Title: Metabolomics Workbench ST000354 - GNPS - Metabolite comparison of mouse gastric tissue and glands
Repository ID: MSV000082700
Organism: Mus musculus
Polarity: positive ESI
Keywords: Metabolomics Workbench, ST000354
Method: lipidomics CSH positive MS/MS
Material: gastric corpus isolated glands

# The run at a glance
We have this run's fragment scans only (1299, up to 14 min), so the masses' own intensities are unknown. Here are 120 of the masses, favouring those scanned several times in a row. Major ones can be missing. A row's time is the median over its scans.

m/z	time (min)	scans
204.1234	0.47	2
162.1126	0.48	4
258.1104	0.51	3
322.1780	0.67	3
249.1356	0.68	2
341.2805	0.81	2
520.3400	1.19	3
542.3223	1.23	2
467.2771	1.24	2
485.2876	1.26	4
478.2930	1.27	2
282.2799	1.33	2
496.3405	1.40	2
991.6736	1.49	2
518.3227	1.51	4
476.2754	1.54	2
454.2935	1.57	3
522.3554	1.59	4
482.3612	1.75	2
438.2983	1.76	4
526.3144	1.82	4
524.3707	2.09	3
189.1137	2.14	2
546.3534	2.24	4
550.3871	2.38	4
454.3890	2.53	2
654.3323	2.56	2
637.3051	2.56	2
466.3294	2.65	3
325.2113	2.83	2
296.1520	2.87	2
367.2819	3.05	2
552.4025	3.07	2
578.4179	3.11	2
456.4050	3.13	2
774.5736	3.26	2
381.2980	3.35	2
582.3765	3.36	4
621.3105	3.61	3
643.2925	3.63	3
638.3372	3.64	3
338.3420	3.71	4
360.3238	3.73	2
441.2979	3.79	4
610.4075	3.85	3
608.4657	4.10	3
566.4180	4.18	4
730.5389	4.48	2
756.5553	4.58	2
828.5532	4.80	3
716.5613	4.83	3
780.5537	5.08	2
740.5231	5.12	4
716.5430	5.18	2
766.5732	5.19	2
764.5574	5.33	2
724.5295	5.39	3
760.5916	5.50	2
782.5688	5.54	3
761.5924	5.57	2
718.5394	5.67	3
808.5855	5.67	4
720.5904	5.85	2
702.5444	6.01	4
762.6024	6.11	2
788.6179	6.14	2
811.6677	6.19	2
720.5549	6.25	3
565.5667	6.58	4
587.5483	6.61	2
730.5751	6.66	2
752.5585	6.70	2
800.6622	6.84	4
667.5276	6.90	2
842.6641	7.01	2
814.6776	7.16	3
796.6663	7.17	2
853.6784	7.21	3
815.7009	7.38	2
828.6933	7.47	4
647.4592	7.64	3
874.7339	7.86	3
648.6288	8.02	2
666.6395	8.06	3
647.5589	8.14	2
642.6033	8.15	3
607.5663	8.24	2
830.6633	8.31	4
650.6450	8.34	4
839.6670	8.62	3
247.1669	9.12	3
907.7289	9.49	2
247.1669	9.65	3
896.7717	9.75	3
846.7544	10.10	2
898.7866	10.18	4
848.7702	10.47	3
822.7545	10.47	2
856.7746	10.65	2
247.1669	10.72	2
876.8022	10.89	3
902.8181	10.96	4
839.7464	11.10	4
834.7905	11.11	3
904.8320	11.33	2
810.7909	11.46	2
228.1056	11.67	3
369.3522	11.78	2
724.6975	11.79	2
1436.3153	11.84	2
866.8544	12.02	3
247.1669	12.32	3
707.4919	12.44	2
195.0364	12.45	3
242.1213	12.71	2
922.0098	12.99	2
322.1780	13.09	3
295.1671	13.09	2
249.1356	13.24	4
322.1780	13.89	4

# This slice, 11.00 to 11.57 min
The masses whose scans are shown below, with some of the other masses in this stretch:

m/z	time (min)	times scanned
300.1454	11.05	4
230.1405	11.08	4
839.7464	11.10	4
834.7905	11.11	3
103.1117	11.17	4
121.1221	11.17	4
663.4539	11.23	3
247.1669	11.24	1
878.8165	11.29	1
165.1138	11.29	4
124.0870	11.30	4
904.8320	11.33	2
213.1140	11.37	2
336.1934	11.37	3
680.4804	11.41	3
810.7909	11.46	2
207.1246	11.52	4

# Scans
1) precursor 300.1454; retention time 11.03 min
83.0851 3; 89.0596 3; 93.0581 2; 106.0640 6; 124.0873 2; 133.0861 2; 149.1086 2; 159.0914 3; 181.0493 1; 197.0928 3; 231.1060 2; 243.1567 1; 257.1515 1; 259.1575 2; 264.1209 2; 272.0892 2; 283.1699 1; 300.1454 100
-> Low-mass fragments fit 159.0914 C10H11N2+, 133.0861 C6H13O3+, 89.0596 C4H9O2+, 83.0851 C6H11+. Possible markers: 159.0914 (tryptophan immonium), 133.0861 (polyethylene glycol unit), 89.0596 (polyethylene glycol unit). No confident formula. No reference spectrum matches.

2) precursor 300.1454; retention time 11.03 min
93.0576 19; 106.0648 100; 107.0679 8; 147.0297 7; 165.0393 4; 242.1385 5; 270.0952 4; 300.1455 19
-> Tentative formulas, best first: C14H22NO6+ 0.55. Top candidate: [M+H]+ of C14H21NO6. Under C14H22NO6+: assigned ions: 242.1385 C12H20NO4+, 165.0393 C5H9O6+, 106.0648 C7H8N+. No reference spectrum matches.

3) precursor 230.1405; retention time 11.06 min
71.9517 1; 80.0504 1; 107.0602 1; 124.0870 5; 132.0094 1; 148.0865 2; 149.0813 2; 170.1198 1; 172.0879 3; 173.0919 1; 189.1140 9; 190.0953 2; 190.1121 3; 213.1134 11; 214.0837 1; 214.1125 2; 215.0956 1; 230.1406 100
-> Ion formula C12H16N5+; adduct and structure open. Class: Diazines. This scan alone may not settle the call.
Peak assignments:
80.0504 C5H6N+
107.0602 C6H7N2+
124.0870 C6H10N3+
148.0865 C8H10N3+
149.0813 C7H9N4+
189.1140 C10H13N4+
213.1134 C12H13N4+
230.1406 precursor

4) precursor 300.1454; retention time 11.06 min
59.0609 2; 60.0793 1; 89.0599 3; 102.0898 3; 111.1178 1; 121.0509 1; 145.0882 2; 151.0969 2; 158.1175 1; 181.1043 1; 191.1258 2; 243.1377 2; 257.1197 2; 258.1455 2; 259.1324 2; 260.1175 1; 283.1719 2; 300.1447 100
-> Low-mass fragments fit 158.1175 C8H16NO2+, 121.0509 C5H5N4+, 89.0599 C4H9O2+, 59.0609 C2H7N2+. Possible markers: 89.0599 (polyethylene glycol unit). No confident formula. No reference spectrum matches.

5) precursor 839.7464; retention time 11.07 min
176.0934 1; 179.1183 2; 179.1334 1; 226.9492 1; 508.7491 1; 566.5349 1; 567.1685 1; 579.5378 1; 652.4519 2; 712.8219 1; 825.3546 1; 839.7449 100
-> Ion formula C53H100NaO5+; adduct and structure open. This ion alone may not settle the call.

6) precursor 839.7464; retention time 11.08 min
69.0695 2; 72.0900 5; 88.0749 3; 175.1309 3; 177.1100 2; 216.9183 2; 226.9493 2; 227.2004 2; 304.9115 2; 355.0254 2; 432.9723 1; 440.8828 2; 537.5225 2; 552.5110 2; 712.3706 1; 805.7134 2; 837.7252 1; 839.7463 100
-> Ion formula C53H100NaO5+; adduct and structure open. This ion alone may not settle the call.

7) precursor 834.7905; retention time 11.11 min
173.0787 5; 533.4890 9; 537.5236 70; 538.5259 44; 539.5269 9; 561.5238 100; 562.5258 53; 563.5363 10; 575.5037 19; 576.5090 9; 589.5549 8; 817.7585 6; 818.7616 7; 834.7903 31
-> Ion formula probably C53H104NO5+.
Peak assignments:
537.5236 C35H69O3+
561.5238 C37H69O3+
589.5549 C39H73O3+
818.7616 C52H100NO5+
834.7903 precursor

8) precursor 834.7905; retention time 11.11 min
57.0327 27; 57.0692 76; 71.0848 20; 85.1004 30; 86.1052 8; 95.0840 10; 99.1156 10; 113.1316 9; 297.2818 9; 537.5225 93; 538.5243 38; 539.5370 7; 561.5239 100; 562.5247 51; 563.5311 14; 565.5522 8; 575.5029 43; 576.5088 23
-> Ion formula probably C53H104NO5+.
Peak assignments:
57.0327 C3H5O+
57.0692 C4H9+
71.0848 C5H11+
85.1004 C6H13+
113.1316 C8H17+
537.5225 C35H69O3+
561.5239 C37H69O3+
576.5088 C37H68O4+•

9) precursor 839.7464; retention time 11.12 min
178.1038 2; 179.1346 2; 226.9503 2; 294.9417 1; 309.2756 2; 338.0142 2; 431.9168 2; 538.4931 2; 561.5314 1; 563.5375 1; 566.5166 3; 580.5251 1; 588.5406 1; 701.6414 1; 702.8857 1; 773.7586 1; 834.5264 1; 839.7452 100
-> Ion formula C53H100NaO5+; adduct and structure open. This ion alone may not settle the call.

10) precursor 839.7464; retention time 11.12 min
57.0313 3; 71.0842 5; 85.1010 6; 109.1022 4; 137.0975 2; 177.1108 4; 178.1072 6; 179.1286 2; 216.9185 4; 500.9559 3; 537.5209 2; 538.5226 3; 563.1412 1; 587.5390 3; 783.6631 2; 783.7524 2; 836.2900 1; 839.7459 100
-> Ion formula C53H100NaO5+; adduct and structure open. This ion alone may not settle the call.

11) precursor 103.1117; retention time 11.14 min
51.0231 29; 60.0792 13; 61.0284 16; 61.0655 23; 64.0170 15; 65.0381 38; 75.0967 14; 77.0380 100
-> Ion formula C6H15O+; adduct and structure open. This scan alone may not settle the call. Some main peaks are unassigned, so the spectrum may be mixed.

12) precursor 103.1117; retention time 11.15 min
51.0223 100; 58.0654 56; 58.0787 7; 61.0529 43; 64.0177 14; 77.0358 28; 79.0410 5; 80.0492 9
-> Ion formula probably C6H15O+. This scan alone may not settle the call. Some main peaks are unassigned, so the spectrum may be mixed.

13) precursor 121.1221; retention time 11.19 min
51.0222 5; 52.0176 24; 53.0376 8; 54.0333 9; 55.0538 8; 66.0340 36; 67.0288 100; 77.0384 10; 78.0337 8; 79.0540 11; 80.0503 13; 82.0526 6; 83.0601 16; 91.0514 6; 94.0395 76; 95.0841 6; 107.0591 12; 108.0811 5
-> No confident formula. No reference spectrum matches.

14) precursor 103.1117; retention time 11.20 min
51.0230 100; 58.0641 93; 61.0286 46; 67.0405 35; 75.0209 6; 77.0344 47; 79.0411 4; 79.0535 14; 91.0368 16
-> Ion formula probably C6H15O+. This scan alone may not settle the call. Some main peaks are unassigned, so the spectrum may be mixed.

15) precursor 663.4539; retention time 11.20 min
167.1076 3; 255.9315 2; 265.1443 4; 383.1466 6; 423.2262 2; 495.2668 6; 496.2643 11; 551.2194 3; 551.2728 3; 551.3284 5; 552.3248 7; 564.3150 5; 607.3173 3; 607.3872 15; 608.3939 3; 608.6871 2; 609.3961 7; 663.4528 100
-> Ion formula C42H64O4P+; adduct and structure open.

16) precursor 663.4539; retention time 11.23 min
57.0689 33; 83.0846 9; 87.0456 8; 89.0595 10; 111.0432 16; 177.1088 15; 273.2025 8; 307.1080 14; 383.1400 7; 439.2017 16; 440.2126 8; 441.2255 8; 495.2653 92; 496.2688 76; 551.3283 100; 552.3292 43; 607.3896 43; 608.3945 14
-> Likely Tris(2,4-di-tert-butylphenyl)phosphate, CC(C)(C)c1ccc(OP(=O)(Oc2ccc(C(C)(C)C)cc2C(C)(C)C)Oc2ccc(C(C)(C)C)cc2C(C)(C)C)c(C(C)(C)C)c1 or a close isomer (C42H63O4P, [M+H]+).
Chance of each structure for C42H63O4P [M+H]+:
Tris(2,4-di-tert-butylphenyl)phosphate, CC(C)(C)c1ccc(OP(=O)(Oc2ccc(C(C)(C)C)cc2C(C)(C)C)Oc2ccc(C(C)(C)C)cc2C(C)(C)C)c(C(C)(C)C)c1: 40%
other: 60%
Peak assignments:
57.0689 C4H9+
83.0846 C6H11+
307.1080 C16H20O4P+
383.1400 C22H24O4P+
439.2017 C26H32O4P+
495.2653 C30H40O4P+
551.3283 C34H48O4P+
607.3896 C38H56O4P+

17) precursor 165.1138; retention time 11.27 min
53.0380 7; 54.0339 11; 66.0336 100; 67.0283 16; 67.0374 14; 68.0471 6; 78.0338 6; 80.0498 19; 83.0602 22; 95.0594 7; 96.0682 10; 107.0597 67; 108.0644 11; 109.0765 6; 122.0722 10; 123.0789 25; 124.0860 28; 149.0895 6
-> Ion C8H13N4+, likely [M+H]+ of C8H12N4; structure open.
Chance of each structure for C8H12N4 [M+H]+:
N-[(E)-ethylideneamino]-4,6-dimethylpyrimidin-2-amine, CC=NNc1nc(C)cc(C)n1: 5%
N-[(Z)-ethylideneamino]-2,6-dimethylpyrimidin-4-amine, CC=NNc1cc(C)nc(C)n1: 4%
N'-(4,6-dimethylpyrimidin-2-yl)ethanimidamide, CC(N)=Nc1nc(C)cc(C)n1: 3%
other: 88%
Peak assignments:
53.0380 C4H5+
54.0339 C3H4N+
66.0336 C4H4N+
67.0283 C3H3N2+
78.0338 C5H4N+
80.0498 C5H6N+
83.0602 C4H7N2+
95.0594 C5H7N2+
107.0597 C6H7N2+
109.0765 C6H9N2+
122.0722 C6H8N3+
123.0789 C6H9N3+•
124.0860 C6H10N3+

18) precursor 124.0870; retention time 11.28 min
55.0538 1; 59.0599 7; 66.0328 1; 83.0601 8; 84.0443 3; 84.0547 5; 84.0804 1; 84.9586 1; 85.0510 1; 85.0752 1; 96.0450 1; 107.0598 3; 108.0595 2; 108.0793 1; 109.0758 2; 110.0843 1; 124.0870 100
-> Ion formula C6H10N3+; adduct and structure open. This scan alone may not settle the call.
Peak assignments:
55.0538 C4H7+
59.0599 C2H7N2+
83.0601 C4H7N2+
84.0547 C3H6N3+
84.0804 C5H10N+
85.0752 C4H9N2+
107.0598 C6H7N2+
124.0870 precursor

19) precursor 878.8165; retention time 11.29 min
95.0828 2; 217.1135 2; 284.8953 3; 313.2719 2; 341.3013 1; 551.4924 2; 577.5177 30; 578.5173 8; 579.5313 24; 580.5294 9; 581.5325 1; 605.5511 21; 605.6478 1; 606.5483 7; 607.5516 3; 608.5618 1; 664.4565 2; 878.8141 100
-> Level 4: C55H108NO6+.
Peak assignments:
577.5177 C37H69O4+
580.5294 C36H70NO4+
605.5511 C39H73O4+
608.5618 C38H74NO4+
878.8141 precursor

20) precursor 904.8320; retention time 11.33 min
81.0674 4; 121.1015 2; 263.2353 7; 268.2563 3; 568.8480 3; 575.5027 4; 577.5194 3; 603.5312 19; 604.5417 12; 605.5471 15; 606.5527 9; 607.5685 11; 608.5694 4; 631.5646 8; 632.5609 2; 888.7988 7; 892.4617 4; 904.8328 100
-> Ion formula C57H110NO6+; adduct and structure open.

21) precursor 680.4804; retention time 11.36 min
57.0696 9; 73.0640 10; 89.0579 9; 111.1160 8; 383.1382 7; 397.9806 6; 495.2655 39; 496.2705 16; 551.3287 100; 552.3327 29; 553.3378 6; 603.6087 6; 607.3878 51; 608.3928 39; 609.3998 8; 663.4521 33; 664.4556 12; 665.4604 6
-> Likely Tris(2,4-di-tert-butylphenyl)phosphate, CC(C)(C)c1ccc(OP(=O)(Oc2ccc(C(C)(C)C)cc2C(C)(C)C)Oc2ccc(C(C)(C)C)cc2C(C)(C)C)c(C(C)(C)C)c1 or a close isomer (C42H63O4P, [M+NH4]+).
Chance of each structure for C42H63O4P [M+NH4]+:
Tris(2,4-di-tert-butylphenyl)phosphate, CC(C)(C)c1ccc(OP(=O)(Oc2ccc(C(C)(C)C)cc2C(C)(C)C)Oc2ccc(C(C)(C)C)cc2C(C)(C)C)c(C(C)(C)C)c1: 39%
other: 61%
Peak assignments:
57.0696 C4H9+
73.0640 C4H9O+
111.1160 C8H15+
495.2655 C30H40O4P+
551.3287 C34H48O4P+
663.4521 C42H64O4P+

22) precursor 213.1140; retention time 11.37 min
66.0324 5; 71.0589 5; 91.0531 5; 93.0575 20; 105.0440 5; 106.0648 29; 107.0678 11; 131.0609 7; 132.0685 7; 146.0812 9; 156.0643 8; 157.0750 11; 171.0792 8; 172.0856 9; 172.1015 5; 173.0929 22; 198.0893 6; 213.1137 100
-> Ion formula probably C12H13N4+.

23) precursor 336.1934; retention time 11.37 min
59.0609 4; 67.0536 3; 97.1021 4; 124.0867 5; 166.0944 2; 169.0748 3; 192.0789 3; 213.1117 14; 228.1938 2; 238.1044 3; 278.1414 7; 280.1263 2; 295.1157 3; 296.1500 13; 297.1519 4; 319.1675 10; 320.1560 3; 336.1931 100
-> Ion formula probably C18H22N7+.

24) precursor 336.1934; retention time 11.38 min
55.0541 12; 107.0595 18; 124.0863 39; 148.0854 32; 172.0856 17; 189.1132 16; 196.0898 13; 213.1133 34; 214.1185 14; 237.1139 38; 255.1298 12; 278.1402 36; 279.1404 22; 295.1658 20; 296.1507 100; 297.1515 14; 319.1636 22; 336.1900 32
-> Low-mass fragments fit 124.0863 C6H10N3+, 55.0541 C4H7+. No confident formula. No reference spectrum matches.

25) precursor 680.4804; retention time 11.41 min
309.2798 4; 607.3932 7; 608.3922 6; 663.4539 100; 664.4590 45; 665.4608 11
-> Likely Tris(2,4-di-tert-butylphenyl)phosphate, CC(C)(C)c1ccc(OP(=O)(Oc2ccc(C(C)(C)C)cc2C(C)(C)C)Oc2ccc(C(C)(C)C)cc2C(C)(C)C)c(C(C)(C)C)c1 (C42H63O4P, [M+NH4]+). This scan alone may not settle the call.
Chance of each structure for C42H63O4P [M+NH4]+:
Tris(2,4-di-tert-butylphenyl)phosphate, CC(C)(C)c1ccc(OP(=O)(Oc2ccc(C(C)(C)C)cc2C(C)(C)C)Oc2ccc(C(C)(C)C)cc2C(C)(C)C)c(C(C)(C)C)c1: 75%
other: 25%
Peak assignments:
607.3932 C38H56O4P+
663.4539 C42H64O4P+

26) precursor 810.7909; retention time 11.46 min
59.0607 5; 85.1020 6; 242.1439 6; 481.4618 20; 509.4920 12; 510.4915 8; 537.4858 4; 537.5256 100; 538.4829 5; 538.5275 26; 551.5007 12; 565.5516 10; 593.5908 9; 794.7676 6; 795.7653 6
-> Ion C51H104NO5+, likely [M+NH4]+ of C51H100O5; structure open.
Peak assignments:
85.1020 C6H13+
481.4618 C31H61O3+
509.4920 C33H65O3+
537.5256 C35H69O3+

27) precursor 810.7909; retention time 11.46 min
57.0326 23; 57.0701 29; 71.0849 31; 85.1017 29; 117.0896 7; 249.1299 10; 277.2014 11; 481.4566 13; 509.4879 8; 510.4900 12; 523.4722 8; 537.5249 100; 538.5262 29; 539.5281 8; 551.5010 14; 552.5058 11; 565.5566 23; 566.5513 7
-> Ion C51H104NO5+, likely [M+NH4]+ of C51H100O5; structure open. Class: Glycerolipids.
Peak assignments:
57.0326 C3H5O+
57.0701 C4H9+
71.0849 C5H11+
85.1017 C6H13+
277.2014 C14H29O5+
537.5249 C35H69O3+
565.5566 C37H73O3+
566.5513 C36H72NO3+

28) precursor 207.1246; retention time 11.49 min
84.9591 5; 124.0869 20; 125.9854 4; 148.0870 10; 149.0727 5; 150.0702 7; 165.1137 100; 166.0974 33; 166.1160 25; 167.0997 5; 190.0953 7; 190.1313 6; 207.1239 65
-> Ion formula C10H15N4O+; adduct and structure open. This scan alone may not settle the call.
Peak assignments:
124.0869 C6H10N3+
148.0870 C8H10N3+
165.1137 C8H13N4+
166.0974 C8H12N3O+
207.1239 precursor

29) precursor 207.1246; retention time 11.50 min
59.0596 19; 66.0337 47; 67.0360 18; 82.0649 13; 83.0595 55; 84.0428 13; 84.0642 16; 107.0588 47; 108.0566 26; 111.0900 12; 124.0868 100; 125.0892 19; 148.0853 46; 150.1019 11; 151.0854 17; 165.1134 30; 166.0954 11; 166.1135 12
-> Ion formula probably C10H15N4O+.
Peak assignments:
59.0596 C2H7N2+
66.0337 C4H4N+
82.0649 C5H8N+
83.0595 C4H7N2+
108.0566 C7H8O+•
124.0868 C6H10N3+
150.1019 C8H12N3+
165.1134 C8H13N4+

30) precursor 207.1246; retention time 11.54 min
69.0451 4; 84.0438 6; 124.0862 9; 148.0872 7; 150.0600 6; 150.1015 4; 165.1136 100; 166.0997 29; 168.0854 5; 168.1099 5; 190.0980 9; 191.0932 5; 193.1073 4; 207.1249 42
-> Ion C10H15N4O+, likely [M+H]+ of C10H14N4O; structure open.
Peak assignments:
69.0451 C3H5N2+
84.0438 C4H6NO+
124.0862 C6H10N3+
148.0872 C8H10N3+
165.1136 C8H13N4+
190.0980 C10H12N3O+
191.0932 C9H11N4O+
193.1073 C9H13N4O+
207.1249 precursor

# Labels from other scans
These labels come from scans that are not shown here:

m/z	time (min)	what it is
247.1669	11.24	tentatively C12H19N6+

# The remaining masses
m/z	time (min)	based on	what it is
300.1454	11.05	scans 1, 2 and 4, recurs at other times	unlabelled (perhaps background, or a peak's tail)
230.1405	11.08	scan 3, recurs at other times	probably C12H16N5+ (perhaps background, or a peak's tail)
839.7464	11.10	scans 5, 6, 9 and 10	probably C53H100NaO5+
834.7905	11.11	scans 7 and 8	tentatively C53H104NO5+
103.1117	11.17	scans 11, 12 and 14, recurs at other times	probably C6H15O+ (the spectrum may be mixed) (perhaps background, or a peak's tail)
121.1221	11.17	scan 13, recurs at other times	unlabelled (perhaps background, or a peak's tail)
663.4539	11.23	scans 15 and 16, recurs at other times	likely Tris(2,4-di-tert-butylphenyl)phosphate or an isomer, C42H63O4P [M+H]+, usually a lab contaminant (perhaps background, or a peak's tail)
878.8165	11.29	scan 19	C55H108NO6+
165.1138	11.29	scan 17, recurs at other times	probably C8H12N4 [M+H]+ (perhaps background, or a peak's tail)
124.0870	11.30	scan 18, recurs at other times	probably C6H10N3+ (perhaps background, or a peak's tail)
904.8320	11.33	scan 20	probably C57H110NO6+
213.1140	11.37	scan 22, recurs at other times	tentatively C12H13N4+ (perhaps background, or a peak's tail)
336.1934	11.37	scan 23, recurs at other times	tentatively C18H22N7+ (perhaps background, or a peak's tail)
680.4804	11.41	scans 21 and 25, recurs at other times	likely Tris(2,4-di-tert-butylphenyl)phosphate or an isomer, C42H63O4P [M+NH4]+, usually a lab contaminant (perhaps background, or a peak's tail)
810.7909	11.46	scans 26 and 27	probably C51H100O5 [M+NH4]+
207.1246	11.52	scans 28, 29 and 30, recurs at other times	probably C10H14N4O [M+H]+ (perhaps background, or a peak's tail)